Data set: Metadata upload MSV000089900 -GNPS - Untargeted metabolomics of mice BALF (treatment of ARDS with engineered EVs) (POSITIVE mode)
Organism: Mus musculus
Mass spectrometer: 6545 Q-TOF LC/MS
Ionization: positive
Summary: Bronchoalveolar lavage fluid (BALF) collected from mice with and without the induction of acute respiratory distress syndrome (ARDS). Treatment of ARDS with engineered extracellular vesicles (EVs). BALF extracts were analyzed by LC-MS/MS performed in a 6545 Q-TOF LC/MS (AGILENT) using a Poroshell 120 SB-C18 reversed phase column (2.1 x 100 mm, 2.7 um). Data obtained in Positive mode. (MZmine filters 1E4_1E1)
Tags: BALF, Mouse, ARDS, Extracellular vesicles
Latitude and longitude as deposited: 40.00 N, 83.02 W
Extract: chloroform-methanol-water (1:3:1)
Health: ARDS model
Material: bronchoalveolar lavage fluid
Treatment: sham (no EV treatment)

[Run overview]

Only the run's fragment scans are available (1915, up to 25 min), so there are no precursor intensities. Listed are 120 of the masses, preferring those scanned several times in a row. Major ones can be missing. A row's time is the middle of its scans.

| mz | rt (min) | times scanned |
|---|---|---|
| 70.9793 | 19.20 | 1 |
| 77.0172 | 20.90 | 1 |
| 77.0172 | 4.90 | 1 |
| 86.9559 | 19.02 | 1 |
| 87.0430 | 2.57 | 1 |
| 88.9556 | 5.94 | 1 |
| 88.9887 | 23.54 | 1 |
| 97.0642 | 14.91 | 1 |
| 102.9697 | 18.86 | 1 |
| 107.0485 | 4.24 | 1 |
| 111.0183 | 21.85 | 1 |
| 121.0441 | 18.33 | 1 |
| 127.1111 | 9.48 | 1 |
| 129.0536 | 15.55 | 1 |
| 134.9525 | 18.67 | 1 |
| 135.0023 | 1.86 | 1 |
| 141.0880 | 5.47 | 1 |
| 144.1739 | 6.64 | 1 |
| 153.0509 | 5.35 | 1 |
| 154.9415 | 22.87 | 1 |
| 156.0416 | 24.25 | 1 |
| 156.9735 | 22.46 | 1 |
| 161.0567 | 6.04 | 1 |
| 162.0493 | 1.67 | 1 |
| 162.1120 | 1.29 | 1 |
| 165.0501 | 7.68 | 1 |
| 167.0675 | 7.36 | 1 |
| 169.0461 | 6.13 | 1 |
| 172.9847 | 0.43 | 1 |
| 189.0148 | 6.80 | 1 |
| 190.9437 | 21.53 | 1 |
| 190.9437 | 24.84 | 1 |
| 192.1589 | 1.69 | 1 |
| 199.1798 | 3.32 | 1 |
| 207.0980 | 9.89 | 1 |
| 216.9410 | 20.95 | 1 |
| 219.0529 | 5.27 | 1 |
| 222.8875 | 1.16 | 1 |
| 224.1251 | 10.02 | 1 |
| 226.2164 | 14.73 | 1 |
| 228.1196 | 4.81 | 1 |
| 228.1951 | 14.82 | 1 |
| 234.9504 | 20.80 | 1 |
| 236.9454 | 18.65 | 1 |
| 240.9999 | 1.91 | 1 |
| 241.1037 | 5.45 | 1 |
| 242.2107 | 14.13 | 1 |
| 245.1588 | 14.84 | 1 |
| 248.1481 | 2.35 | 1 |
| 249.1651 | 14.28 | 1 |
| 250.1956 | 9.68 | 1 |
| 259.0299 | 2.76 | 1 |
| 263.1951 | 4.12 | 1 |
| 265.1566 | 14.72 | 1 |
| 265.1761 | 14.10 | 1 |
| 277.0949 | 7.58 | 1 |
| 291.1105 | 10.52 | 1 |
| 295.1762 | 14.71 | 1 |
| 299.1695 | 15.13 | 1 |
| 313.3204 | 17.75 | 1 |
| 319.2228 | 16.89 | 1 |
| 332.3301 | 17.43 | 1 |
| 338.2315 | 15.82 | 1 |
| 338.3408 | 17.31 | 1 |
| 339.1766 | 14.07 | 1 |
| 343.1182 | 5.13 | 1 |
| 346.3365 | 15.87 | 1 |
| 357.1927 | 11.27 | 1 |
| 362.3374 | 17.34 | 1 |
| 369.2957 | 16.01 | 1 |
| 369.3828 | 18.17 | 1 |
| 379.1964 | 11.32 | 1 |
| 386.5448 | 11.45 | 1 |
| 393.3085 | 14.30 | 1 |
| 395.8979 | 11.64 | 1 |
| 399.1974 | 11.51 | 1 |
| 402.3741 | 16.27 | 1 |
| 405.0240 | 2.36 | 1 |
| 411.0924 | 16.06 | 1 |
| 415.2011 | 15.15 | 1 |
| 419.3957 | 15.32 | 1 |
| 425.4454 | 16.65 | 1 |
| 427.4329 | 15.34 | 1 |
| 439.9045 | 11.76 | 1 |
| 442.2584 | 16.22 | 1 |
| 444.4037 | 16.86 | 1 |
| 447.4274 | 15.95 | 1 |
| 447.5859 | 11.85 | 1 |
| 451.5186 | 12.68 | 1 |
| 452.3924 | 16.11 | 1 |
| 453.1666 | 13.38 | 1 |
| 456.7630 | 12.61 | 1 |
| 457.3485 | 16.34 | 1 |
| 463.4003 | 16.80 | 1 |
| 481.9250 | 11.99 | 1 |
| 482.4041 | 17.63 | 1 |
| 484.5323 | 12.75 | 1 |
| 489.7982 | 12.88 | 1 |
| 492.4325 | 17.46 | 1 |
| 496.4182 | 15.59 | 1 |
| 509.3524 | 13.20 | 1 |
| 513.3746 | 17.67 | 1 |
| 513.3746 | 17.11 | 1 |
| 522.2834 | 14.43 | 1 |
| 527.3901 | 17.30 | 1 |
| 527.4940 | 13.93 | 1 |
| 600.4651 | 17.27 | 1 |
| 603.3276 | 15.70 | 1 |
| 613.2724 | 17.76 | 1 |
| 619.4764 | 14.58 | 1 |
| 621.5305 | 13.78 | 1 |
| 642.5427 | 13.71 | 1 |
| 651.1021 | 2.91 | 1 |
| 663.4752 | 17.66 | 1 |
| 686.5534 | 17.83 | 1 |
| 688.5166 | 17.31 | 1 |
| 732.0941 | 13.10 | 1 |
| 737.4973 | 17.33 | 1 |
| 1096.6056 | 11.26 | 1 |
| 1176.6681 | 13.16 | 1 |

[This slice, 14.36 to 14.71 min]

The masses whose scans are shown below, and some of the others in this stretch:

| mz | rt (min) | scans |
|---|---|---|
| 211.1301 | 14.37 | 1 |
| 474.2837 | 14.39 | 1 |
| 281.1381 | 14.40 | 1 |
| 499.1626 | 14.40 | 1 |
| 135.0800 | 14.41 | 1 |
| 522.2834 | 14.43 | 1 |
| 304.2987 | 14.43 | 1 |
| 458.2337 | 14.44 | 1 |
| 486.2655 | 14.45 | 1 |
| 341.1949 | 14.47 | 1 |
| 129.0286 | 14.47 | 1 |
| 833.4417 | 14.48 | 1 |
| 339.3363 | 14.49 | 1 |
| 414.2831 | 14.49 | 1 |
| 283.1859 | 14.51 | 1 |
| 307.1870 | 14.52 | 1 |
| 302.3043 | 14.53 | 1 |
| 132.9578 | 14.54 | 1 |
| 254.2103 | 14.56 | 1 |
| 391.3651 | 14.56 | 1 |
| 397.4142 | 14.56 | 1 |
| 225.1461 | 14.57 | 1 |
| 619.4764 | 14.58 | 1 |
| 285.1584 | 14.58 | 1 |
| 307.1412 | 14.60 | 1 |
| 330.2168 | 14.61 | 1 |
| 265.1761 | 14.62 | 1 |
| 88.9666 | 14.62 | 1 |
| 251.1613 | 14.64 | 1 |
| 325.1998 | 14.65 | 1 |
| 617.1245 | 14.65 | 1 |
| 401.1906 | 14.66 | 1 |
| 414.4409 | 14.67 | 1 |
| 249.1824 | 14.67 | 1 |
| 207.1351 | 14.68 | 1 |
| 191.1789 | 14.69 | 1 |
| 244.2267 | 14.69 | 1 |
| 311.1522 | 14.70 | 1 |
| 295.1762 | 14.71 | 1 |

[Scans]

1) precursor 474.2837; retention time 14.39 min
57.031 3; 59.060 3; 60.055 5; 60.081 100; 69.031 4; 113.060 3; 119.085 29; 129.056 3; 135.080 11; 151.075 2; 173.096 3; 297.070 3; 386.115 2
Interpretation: Unassigned.

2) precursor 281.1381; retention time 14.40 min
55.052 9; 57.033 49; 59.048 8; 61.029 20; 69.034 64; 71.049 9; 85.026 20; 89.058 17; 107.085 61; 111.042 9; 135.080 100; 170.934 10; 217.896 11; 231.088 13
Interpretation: Best ion formula, uncertain: C15H21O5+. A better scan would help confirm this. Confidence 0.84.
Structure candidates for C15H22O6 [M+H-H2O]+, most likely first:
  Cc1ccc(C2OC(CO)C(O)C(C(O)CO)O2)cc1C: 20%
  Cc1ccc(C2OCC(O)C(C(O)C(O)CO)O2)cc1C: 6%
  Cc1ccc(C2OCC(O)C(C(O)C(O)CO)O2)c(C)c1: 5%
  none of these: 69%
Annotated peaks:
  57.033: C3H5O+
  59.048: C3H7O+
  61.029: C2H5O2+
  69.034: C4H5O+
  71.049: C4H7O+
  107.085: C8H11+
  135.080: C9H11O+

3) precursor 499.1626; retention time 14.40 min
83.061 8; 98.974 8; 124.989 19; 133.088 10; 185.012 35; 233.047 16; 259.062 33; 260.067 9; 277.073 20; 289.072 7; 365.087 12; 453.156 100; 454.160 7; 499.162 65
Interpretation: Neutral losses: CH2O2 to 453.156.

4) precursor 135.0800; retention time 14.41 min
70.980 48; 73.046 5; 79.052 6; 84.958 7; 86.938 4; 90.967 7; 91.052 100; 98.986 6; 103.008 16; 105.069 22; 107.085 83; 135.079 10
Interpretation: C9H11O+; most likely C9H10O as [M+H]+. No structure assigned. Some main peaks are unassigned, so the spectrum may be mixed.

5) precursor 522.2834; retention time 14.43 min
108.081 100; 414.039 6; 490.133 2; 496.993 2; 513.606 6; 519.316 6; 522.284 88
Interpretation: Tentative formulas, best first: C31H40NO6+, score 0.27.

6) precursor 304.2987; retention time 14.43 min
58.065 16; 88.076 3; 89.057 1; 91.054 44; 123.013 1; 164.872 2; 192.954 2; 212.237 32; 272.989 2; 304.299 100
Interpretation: Benzododecinium, CCCCCCCCCCCC[N+](C)(C)Cc1ccccc1 or a close isomer (C21H38N, [M]+). Confidence 0.96. Likely class: Benzene and substituted derivatives.
Annotated peaks:
  58.065: C3H8N+
  91.054: C7H7+
  212.237: C14H30N+
  304.299: precursor

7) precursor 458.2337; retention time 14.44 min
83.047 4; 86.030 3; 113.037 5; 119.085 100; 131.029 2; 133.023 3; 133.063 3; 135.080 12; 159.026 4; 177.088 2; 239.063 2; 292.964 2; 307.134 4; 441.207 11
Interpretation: Neutral losses: NH3 to 441.207.

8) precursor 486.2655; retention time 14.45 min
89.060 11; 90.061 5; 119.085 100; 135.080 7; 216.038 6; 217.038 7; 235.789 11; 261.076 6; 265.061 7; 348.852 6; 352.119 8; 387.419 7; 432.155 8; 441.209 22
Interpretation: Neutral losses: C2H7N to 441.209.

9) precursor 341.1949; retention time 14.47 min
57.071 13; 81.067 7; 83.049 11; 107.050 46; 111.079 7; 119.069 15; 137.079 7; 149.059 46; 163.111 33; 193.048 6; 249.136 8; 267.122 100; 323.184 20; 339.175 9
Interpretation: Best ion formula, uncertain: C18H29O6+. The call may need more than this one scan. Confidence 0.53.
Annotated peaks:
  83.049: C5H7O+
  107.050: C7H7O+
  119.069: C5H11O3+
  149.059: C9H9O2+
  163.111: C11H15O+
  267.122: C14H19O5+
  323.184: C18H27O5+

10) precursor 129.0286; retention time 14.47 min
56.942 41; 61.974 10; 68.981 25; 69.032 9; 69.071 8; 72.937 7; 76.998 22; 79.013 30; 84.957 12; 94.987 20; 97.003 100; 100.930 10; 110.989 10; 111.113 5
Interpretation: Reads as inorganic or metal-containing ion. A better scan would help confirm this. Confidence 0.75.

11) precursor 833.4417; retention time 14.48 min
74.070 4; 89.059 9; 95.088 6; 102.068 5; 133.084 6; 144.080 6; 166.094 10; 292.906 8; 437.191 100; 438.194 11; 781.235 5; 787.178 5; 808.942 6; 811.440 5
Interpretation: Unassigned.

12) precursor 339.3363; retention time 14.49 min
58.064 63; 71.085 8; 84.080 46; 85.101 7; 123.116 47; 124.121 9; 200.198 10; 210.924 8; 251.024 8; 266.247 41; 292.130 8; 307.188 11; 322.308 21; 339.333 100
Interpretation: C21H43N2O+; most likely C21H42N2O as [M+H]+. No structure assigned. Confidence 0.72.
Structure candidates for C21H42N2O [M+H]+, most likely first:
  N-(2,2,6,6-tetramethylpiperidin-4-yl)dodecanamide, CCCCCCCCCCCC(=O)NC1CC(C)(C)NC(C)(C)C1: 15%
  N-(2,2,6,6-tetramethylpiperidin-4-yl)dodecan-1-imine oxide, CCCCCCCCCCCC=[N+]([O-])C1CC(C)(C)NC(C)(C)C1: 3%
  none of these: 82%
Annotated peaks:
  58.064: C3H8N+
  71.085: C5H11+
  84.080: C5H10N+
  85.101: C6H13+
  123.116: C9H15+
  266.247: C17H32NO+
  322.308: C21H40NO+
  339.333: precursor

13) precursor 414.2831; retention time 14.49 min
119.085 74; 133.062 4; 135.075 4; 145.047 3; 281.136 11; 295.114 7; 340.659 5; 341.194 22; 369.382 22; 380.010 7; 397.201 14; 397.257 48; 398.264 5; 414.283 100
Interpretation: Neutral losses: NH3 to 397.257.

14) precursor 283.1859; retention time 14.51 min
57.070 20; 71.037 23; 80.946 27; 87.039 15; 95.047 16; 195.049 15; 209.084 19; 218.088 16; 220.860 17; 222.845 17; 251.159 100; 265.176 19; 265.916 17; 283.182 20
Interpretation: Neutral losses: H2O to 265.176, CH4O to 251.159. Tentative formulas, best first: C11H27N2O6+, score 0.17.

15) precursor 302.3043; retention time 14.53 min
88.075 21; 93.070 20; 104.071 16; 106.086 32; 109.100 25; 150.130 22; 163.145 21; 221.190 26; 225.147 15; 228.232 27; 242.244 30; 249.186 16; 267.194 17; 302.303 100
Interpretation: Composition C18H40NO2+; not identified further.

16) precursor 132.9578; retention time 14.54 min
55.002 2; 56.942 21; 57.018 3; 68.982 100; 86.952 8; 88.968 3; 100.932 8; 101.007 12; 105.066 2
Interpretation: Reads as inorganic or metal-containing ion. Confidence 0.80.

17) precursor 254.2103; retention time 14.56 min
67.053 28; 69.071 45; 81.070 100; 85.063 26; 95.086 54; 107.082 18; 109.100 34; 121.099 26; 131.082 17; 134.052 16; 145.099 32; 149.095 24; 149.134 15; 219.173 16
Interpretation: Composition C15H28NO2+; not identified further. A better scan would help confirm this. Some main peaks are unassigned, so the spectrum may be mixed.

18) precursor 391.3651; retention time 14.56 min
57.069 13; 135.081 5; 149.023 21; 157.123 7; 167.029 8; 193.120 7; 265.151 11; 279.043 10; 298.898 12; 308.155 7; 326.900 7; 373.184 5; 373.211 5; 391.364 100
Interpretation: Best ion formula, uncertain: C23H48N2NaO+. Another ion of the same compound would help confirm this.

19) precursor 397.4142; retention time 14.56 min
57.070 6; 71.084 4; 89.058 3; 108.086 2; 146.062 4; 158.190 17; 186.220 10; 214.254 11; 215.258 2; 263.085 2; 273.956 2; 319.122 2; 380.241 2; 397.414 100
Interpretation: Composition C25H53N2O+; not identified further. Confidence 0.96.
Annotated peaks:
  57.070: C4H9+
  158.190: C10H24N+
  186.220: C12H28N+
  397.414: precursor

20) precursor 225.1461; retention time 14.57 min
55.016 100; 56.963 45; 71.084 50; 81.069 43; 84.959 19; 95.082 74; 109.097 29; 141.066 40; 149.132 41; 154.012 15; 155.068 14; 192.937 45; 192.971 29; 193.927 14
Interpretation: Unknown.

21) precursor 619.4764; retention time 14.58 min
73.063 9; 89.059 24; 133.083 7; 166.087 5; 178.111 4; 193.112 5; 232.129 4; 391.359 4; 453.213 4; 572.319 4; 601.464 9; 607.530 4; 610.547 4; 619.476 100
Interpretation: Best ion formula, uncertain: C34H67O9+.

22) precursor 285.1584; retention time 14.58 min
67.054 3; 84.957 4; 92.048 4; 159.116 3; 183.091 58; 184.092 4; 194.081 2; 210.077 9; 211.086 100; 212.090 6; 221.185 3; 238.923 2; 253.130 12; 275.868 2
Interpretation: C17H21N2O2+; most likely C17H20N2O2 as [M+H]+. No structure assigned. Confidence 0.93.
Annotated peaks:
  183.091: C12H11N2+
  211.086: C13H11N2O+

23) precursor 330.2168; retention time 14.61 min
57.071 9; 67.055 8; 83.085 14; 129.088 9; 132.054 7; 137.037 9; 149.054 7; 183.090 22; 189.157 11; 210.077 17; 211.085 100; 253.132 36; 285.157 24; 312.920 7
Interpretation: Unknown.

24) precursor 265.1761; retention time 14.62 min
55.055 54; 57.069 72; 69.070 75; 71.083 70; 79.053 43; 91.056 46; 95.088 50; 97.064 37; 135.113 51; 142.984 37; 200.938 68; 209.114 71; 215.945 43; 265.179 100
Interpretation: Neutral losses: C4H8 to 209.114.

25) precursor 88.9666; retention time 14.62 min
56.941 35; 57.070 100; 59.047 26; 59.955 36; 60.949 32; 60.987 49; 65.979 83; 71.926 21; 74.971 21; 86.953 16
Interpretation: Reads as inorganic or metal-containing ion. Confidence 0.80.

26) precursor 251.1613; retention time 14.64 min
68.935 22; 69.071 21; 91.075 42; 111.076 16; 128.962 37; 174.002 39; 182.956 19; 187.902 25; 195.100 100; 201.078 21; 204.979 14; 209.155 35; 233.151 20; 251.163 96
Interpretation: Neutral losses: H2O to 233.151, C4H8 to 195.100.

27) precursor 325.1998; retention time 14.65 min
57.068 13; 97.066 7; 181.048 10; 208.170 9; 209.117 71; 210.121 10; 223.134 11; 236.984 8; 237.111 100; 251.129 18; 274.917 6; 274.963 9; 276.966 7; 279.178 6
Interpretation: Best ion formula, uncertain: C18H29O5+. Confidence 0.79.
Annotated peaks:
  181.048: C9H9O4+
  209.117: C12H17O3+
  237.111: C13H17O4+

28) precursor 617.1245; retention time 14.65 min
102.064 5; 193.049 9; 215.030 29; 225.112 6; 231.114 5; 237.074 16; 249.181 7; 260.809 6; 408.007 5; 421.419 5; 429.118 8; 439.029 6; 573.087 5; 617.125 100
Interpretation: Best ion formula, uncertain: C30H26NaO13+. Confidence 0.86.
Structure candidates for C30H26O13 [M+Na]+, most likely first:
  O=C(O)c1ccc(C(=O)OCCOC(=O)c2ccc(C(=O)OCCOC(=O)c3ccc(C(=O)OCCO)cc3)cc2)cc1: 19%
  none of these: 81%
Annotated peaks:
  193.049: C10H9O4+
  215.030: C10H8NaO4+
  225.112: C12H17O4+
  237.074: C12H13O5+
  429.118: C22H21O9+
  439.029: C21H11O11+
  617.125: precursor

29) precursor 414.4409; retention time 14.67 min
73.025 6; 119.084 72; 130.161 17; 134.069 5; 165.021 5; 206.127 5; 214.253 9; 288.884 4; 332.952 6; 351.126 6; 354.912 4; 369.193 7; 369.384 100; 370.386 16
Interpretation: Best ion formula, uncertain: C25H56N3O+. Another ion of the same compound would help confirm this. Confidence 0.57.
Annotated peaks:
  119.084: C9H11+
  214.253: C14H32N+
  369.384: C23H49N2O+

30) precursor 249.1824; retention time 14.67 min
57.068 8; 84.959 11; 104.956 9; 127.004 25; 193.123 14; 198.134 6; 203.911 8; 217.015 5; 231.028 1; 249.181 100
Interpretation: Best ion formula, uncertain: C14H26NaO2+. Another ion of the same compound would help confirm this.

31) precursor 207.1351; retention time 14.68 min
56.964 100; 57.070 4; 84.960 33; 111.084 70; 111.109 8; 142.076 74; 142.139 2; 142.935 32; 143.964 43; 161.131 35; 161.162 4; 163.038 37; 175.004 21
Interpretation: Composition C11H20NaO2+; not identified further. Another ion of the same compound would help confirm this. Some main peaks are unassigned, so the spectrum may be mixed.

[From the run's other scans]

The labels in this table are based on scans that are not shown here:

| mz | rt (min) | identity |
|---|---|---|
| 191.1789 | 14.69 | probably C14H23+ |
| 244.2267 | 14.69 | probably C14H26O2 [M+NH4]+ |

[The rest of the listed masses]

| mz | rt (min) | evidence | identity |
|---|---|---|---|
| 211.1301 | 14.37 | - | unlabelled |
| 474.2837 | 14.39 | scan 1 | unlabelled |
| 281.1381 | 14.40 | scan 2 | tentatively C15H21O5+ |
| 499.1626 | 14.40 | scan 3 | unlabelled |
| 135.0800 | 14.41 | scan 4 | probably C9H10O [M+H]+ (the spectrum may be mixed) |
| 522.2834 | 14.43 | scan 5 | unlabelled |
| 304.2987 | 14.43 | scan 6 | Benzododecinium or an isomer, C21H38N [M]+, usually a lab contaminant |
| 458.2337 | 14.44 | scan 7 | unlabelled |
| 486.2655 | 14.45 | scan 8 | unlabelled |
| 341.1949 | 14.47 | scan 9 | tentatively C18H29O6+ |
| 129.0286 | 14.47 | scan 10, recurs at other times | probably an inorganic or metal-containing ion (perhaps background, or a peak's tail) |
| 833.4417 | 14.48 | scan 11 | unlabelled |
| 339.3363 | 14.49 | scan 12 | probably C21H42N2O [M+H]+ |
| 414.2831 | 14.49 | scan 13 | unlabelled |
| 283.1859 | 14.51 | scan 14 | unlabelled |
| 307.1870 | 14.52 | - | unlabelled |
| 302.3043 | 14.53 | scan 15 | probably C18H40NO2+ |
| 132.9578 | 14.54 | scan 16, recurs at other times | probably an inorganic or metal-containing ion (perhaps background, or a peak's tail) |
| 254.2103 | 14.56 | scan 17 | probably C15H28NO2+ (the spectrum may be mixed) |
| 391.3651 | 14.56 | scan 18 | tentatively C23H48N2NaO+ |
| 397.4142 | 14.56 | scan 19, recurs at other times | C25H53N2O+ (perhaps background, or a peak's tail) |
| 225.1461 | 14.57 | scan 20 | unlabelled |
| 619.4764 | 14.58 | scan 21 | tentatively C34H67O9+ |
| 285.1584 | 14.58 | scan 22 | probably C17H20N2O2 [M+H]+ |
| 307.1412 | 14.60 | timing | probably [M+Na]+ of the molecule that gives 285.1584 (C17H20N2O2) |
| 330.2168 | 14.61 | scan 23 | unlabelled |
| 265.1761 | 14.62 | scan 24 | unlabelled |
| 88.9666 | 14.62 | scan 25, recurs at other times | probably an inorganic or metal-containing ion (perhaps background, or a peak's tail) |
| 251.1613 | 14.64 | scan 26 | unlabelled |
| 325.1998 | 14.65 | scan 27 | tentatively C18H29O5+ |
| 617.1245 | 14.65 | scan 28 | tentatively C30H26NaO13+ |
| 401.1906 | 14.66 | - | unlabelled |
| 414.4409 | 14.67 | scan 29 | tentatively C25H56N3O+ |
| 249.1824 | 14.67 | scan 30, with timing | probably [M+Na]+ of the molecule that gives 244.2267 (C14H26O2) |
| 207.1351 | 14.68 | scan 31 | probably C11H20NaO2+ (the spectrum may be mixed) |
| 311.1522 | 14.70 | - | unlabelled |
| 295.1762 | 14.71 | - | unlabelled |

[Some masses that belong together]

- At 14.58 min, 2 masses probably come from one molecule, C17H20N2O2: 285.1584 [M+H]+ and 307.1412 [M+Na]+.
- At 14.69 min, 2 masses probably come from one molecule, C14H26O2: 244.2267 [M+NH4]+ and 249.1824 [M+Na]+.